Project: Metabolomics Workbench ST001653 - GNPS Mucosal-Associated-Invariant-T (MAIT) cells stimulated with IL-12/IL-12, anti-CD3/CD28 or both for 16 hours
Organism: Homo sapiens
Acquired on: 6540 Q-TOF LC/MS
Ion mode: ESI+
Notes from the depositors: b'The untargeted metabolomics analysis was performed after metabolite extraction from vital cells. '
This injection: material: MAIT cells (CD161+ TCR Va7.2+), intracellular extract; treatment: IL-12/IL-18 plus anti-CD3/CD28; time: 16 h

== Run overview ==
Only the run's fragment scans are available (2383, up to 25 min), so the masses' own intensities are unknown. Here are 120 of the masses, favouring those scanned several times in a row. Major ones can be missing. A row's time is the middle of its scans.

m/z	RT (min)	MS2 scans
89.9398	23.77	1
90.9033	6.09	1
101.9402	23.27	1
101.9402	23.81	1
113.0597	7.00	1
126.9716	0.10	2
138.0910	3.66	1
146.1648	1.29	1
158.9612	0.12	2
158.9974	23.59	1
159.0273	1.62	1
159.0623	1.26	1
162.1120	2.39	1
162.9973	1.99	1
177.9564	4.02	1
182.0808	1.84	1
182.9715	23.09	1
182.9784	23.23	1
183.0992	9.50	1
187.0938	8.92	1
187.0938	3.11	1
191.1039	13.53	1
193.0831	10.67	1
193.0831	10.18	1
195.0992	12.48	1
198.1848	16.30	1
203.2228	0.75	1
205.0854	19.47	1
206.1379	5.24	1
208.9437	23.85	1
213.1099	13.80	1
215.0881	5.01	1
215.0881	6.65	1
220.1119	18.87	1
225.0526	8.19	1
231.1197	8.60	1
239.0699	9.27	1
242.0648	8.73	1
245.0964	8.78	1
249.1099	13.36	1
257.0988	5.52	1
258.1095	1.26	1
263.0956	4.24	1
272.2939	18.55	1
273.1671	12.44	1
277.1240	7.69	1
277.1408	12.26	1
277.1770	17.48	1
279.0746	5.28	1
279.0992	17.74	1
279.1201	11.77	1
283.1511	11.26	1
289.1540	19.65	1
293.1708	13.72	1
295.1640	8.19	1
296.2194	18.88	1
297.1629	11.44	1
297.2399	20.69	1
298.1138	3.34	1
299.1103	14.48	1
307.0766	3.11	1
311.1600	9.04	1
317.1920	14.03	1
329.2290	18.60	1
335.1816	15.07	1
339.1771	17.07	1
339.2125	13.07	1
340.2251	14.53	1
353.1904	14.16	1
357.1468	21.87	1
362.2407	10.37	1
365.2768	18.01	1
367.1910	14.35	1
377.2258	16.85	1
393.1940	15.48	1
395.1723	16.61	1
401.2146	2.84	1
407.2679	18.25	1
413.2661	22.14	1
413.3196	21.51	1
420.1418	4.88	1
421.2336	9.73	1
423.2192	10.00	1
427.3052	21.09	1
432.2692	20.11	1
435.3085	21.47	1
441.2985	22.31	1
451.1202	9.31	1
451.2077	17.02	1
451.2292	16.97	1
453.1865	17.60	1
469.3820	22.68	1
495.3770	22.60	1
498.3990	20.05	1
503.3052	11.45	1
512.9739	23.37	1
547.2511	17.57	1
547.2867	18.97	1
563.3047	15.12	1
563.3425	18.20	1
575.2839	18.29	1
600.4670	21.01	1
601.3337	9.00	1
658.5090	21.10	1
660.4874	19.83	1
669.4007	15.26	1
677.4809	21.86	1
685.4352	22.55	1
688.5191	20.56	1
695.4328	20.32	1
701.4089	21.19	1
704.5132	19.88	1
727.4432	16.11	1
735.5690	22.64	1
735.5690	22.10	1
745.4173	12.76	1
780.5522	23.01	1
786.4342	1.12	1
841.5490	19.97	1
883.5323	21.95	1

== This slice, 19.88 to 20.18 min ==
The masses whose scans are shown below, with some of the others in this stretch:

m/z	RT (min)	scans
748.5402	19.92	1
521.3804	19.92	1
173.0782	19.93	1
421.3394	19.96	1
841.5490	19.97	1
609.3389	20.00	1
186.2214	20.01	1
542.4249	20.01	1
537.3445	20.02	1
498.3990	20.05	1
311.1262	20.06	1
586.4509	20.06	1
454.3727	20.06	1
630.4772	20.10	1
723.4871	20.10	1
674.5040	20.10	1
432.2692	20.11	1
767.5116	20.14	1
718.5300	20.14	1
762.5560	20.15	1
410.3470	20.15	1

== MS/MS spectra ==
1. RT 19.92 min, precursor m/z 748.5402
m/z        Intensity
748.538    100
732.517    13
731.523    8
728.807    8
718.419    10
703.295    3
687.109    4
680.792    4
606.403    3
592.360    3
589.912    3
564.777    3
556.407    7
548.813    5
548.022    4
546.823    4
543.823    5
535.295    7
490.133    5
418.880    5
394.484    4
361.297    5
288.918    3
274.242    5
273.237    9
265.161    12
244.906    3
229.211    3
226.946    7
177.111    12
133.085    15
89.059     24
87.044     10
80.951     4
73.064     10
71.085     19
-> Best ion formula, uncertain: C36H78NO14+.

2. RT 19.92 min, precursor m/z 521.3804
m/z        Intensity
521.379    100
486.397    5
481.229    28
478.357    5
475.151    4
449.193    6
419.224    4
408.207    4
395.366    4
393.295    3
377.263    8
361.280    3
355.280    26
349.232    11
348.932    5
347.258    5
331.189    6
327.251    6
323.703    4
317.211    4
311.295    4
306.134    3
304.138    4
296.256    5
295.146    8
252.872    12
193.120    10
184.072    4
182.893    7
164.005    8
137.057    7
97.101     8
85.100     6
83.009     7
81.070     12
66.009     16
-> Assigned ions: 355.280 C19H40NaO4+, 193.120 C10H18NaO2+, 137.057 C6H10NaO2+, 97.101 C7H13+, 85.100 C6H13+, 81.070 C6H9+. Best ion formula, uncertain: C29H54NaO6+.

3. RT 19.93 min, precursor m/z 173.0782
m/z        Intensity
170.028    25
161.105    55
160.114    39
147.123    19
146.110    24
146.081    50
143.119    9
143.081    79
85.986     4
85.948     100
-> Fragments with one fitting formula: 143.081 C6H11N2O2+. No formula scored well. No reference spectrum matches.

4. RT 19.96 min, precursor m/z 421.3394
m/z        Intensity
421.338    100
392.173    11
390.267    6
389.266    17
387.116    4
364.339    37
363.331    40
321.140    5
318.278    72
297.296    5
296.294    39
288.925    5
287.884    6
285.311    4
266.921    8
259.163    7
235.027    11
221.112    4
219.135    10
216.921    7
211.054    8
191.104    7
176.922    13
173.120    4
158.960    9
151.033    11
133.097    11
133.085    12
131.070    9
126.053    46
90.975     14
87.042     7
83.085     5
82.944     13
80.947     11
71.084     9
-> Best ion formula, uncertain: C23H46N2NaO3+. A better scan would help confirm this.

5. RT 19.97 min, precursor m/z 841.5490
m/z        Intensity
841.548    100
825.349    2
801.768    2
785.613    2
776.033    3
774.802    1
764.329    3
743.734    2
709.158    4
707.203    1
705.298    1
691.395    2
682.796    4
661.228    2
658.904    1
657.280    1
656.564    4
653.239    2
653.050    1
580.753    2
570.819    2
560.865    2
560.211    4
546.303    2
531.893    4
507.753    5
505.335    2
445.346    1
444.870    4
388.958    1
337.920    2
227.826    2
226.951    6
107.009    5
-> Best ion formula, uncertain: C40H82NaO16+. Another ion of the same compound would help confirm this.

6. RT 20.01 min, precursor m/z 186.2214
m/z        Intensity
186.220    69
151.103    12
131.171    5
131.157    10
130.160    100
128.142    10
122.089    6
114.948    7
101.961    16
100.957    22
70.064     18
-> Neutral losses: C4H8 to 130.160. Composition C12H28N+; not identified further. Estimated probability 0.97. Class: Organonitrogen compounds. A better scan would help confirm this.

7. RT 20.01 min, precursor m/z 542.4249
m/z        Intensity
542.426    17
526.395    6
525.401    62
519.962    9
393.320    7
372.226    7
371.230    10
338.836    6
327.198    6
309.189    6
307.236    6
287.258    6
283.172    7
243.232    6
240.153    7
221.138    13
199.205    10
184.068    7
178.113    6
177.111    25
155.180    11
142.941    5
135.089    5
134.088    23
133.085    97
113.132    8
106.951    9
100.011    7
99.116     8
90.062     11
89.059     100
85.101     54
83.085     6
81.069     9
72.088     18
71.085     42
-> Fragment formulas: 525.401 C27H57O9+, 133.085 C6H13O3+, 89.059 C4H9O2+, 85.101 C6H13+. Likely formula C27H56O9 ([M+NH4]+, ion C27H60NO9+). Estimated probability 0.99. Class: Organooxygen compounds.

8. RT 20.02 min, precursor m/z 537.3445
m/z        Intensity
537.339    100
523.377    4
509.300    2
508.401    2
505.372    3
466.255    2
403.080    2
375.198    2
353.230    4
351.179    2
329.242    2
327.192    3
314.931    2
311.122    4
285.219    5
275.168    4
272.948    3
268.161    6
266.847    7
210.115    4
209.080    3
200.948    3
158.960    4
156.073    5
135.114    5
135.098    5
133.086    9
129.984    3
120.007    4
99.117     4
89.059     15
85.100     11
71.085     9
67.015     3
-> Best ion formula, uncertain: C30H49O8+. A better scan would help confirm this.

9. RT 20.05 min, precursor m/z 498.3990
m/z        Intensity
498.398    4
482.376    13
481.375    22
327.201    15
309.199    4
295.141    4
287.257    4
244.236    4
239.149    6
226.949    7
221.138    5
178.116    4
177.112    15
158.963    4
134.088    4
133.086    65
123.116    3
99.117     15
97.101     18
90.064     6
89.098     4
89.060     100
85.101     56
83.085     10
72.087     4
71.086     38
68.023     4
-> Peaks explained: 481.375 C25H53O8+, 133.086 C6H13O3+, 97.101 C7H13+, 89.060 C4H9O2+, 85.101 C6H13+, 71.086 C5H11+. Tentatively CCCCCCCCCCCOCCOCCOCCOCCOCCOCCOCCO or a related isomer (C25H52O8, [M+NH4]+). Estimated probability 0.53. Class: Organooxygen compounds.

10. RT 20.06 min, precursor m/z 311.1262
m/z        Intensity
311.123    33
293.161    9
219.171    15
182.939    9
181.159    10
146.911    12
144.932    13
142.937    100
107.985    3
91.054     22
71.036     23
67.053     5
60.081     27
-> Fragments with one fitting formula: 91.054 C7H7+, 60.081 C3H10N+. Possible markers: 91.054 (benzyl or tropylium). No formula scored well. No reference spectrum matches.

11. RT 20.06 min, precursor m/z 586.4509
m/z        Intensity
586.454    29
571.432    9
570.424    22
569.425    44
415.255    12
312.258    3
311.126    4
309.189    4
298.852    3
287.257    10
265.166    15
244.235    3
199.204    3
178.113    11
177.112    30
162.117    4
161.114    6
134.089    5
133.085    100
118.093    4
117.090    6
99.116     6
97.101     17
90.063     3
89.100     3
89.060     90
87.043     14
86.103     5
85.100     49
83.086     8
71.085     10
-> Neutral losses: NH3 to 569.425. Fragments: 133.085 C6H13O3+, 89.060 C4H9O2+. Tentatively CCCCCCCCCCCOCCOCCOCCOCCOCCOCCOCCOCCOCCO or a related isomer (C29H60O10, [M+NH4]+). Estimated probability 0.58. Class: Organooxygen compounds.

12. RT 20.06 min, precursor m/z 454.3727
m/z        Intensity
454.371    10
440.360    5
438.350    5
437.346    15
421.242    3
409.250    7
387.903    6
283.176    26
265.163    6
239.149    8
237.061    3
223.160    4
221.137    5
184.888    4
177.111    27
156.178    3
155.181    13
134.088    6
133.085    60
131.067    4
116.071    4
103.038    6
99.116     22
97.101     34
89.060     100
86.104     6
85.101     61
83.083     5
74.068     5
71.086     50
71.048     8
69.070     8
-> Neutral losses: NH3 to 437.346. Tentatively CCCCCCCCCCCOCCOCCOCCOCCOCCOCCO or a related isomer (C23H48O7, [M+NH4]+). Estimated probability 0.62. Class: Organooxygen compounds.

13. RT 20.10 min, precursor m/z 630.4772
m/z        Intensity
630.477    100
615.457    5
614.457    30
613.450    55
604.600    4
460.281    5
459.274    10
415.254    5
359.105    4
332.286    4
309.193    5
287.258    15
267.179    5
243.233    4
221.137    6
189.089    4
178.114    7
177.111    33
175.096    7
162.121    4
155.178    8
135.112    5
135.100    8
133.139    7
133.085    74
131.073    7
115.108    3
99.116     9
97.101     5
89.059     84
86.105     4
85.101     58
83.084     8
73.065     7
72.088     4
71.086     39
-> Fragment formulas: 133.085 C6H13O3+, 89.059 C4H9O2+, 85.101 C6H13+. Likely formula C31H64O11 ([M+NH4]+, ion C31H68NO11+). Estimated probability 0.91. Class: Organooxygen compounds.
Chance of each structure for C31H64O11 [M+NH4]+:
- CCCCCCCCCCCOCCOCCOCCOCCOCCOCCOCCOCCOCCOCCO 0.48
- none of these 0.52

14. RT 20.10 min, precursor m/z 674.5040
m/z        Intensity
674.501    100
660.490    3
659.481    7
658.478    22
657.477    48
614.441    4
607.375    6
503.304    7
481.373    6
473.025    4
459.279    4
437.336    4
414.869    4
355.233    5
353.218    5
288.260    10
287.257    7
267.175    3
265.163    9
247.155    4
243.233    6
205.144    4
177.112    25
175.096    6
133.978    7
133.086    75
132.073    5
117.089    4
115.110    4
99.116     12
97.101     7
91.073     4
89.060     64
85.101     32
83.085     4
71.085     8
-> Neutral losses: NH3 to 657.477. Assigned product ions: 657.477 C33H69O12+, 133.086 C6H13O3+, 89.060 C4H9O2+, 85.101 C6H13+. Likely formula C33H68O12 ([M+NH4]+, ion C33H72NO12+). Estimated probability 0.74. Class: Organooxygen compounds.

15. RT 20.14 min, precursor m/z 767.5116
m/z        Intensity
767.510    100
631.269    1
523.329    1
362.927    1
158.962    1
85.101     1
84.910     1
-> Composition C37H76NaO14+; not identified further. Another ion of the same compound would help confirm this.

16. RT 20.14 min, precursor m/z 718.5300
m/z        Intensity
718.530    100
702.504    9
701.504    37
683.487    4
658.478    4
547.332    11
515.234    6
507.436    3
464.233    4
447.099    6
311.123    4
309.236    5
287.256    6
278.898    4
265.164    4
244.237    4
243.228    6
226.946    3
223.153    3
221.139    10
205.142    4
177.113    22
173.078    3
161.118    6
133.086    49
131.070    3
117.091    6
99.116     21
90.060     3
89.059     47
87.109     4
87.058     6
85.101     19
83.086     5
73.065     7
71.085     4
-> Neutral losses: NH3 to 701.504. Peaks explained: 133.086 C6H13O3+, 89.059 C4H9O2+. Tentatively CCCCCCCCCCCOCCOCCOCCOCCOCCOCCOCCOCCOCCOCCOCCOCCO or a related isomer (C35H72O13, [M+NH4]+). Estimated probability 0.51. Class: Organooxygen compounds.
Chance of each structure for C35H72O13 [M+NH4]+:
- CCCCCCCCCCCOCCOCCOCCOCCOCCOCCOCCOCCOCCOCCOCCOCCO 0.43
- none of these 0.57

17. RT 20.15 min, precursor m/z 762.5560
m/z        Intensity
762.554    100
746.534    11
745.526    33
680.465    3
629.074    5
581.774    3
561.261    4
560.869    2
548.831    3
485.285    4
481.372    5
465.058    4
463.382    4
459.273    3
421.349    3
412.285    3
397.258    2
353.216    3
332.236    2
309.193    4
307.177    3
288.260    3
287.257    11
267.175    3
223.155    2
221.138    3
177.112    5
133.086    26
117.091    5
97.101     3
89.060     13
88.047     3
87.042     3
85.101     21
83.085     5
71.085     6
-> Neutral losses: NH3 to 745.526. Peaks explained: 745.526 C37H77O14+, 133.086 C6H13O3+, 85.101 C6H13+. Likely formula C37H76O14 ([M+NH4]+, ion C37H80NO14+). Estimated probability 0.74.
Chance of each structure for C37H76O14 [M+NH4]+:
- CCCCCCCCCCCOCCOCCOCCOCCOCCOCCOCCOCCOCCOCCOCCOCCOCCO 0.20
- none of these 0.80

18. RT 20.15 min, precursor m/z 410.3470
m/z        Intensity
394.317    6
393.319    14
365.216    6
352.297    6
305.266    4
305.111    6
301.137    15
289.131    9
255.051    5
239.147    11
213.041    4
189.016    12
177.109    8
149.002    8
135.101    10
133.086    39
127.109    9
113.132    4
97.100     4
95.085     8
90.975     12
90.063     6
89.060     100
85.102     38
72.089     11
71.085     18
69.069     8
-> Neutral losses: NH3 to 393.319. Assigned product ions: 393.319 C21H45O6+, 239.147 C10H23O6+, 85.102 C6H13+, 71.085 C5H11+. Tentatively 2-[2-[2-[2-(2-undecoxyethoxy)ethoxy]ethoxy]ethoxy]ethanol, CCCCCCCCCCCOCCOCCOCCOCCOCCO or a related isomer (C21H44O6, [M+NH4]+). Estimated probability 0.52. Class: Organooxygen compounds.

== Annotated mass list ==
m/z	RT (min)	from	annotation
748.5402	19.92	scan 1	tentatively C36H78NO14+, in a PEG-type series, so probably a contaminant
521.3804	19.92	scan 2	tentatively C29H54NaO6+
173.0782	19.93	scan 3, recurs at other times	unassigned (perhaps background, or a peak's tail)
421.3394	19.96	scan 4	tentatively C23H46N2NaO3+
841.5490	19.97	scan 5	tentatively C40H82NaO16+
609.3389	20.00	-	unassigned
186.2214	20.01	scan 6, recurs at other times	probably C12H28N+ (perhaps background, or a peak's tail)
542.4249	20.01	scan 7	probably C27H56O9 [M+NH4]+, in a PEG-type series, so probably a contaminant
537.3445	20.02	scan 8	tentatively C30H49O8+
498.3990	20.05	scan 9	tentatively CCCCCCCCCCCOCCOCCOCCOCCOCCOCCOCCO or an isomer, C25H52O8 [M+NH4]+, usually a lab contaminant
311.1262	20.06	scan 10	unassigned
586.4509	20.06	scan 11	tentatively CCCCCCCCCCCOCCOCCOCCOCCOCCOCCOCCOCCOCCO or an isomer, C29H60O10 [M+NH4]+, usually a lab contaminant
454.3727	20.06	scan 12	tentatively CCCCCCCCCCCOCCOCCOCCOCCOCCOCCO or an isomer, C23H48O7 [M+NH4]+, usually a lab contaminant
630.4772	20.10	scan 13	probably C31H64O11 [M+NH4]+, in a PEG-type series, so probably a contaminant
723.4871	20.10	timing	probably [M+Na]+ of the molecule that gives 718.5300 (C35H72O13), usually a lab contaminant
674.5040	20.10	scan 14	probably C33H68O12 [M+NH4]+, in a PEG-type series, so probably a contaminant
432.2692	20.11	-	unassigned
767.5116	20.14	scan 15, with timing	probably [M+Na]+ of the molecule that gives 762.5560 (C37H76O14), in a PEG-type series, so probably a contaminant
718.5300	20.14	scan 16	tentatively CCCCCCCCCCCOCCOCCOCCOCCOCCOCCOCCOCCOCCOCCOCCOCCO or an isomer, C35H72O13 [M+NH4]+, usually a lab contaminant
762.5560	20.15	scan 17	probably C37H76O14 [M+NH4]+, in a PEG-type series, so probably a contaminant
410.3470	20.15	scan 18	tentatively 2-[2-[2-[2-(2-undecoxyethoxy)ethoxy]ethoxy]ethoxy]ethanol or an isomer, C21H44O6 [M+NH4]+, usually a lab contaminant

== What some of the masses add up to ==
- At 20.14 min, 2 masses probably come from one molecule, tentatively CCCCCCCCCCCOCCOCCOCCOCCOCCOCCOCCOCCOCCOCCOCCOCCO or an isomer (C35H72O13), usually a lab contaminant: 718.5300 [M+NH4]+ and 723.4871 [M+Na]+.
- At 20.15 min, 2 masses probably come from one molecule, C37H76O14, in a PEG-type series, so probably a contaminant: 762.5560 [M+NH4]+ and 767.5116 [M+Na]+.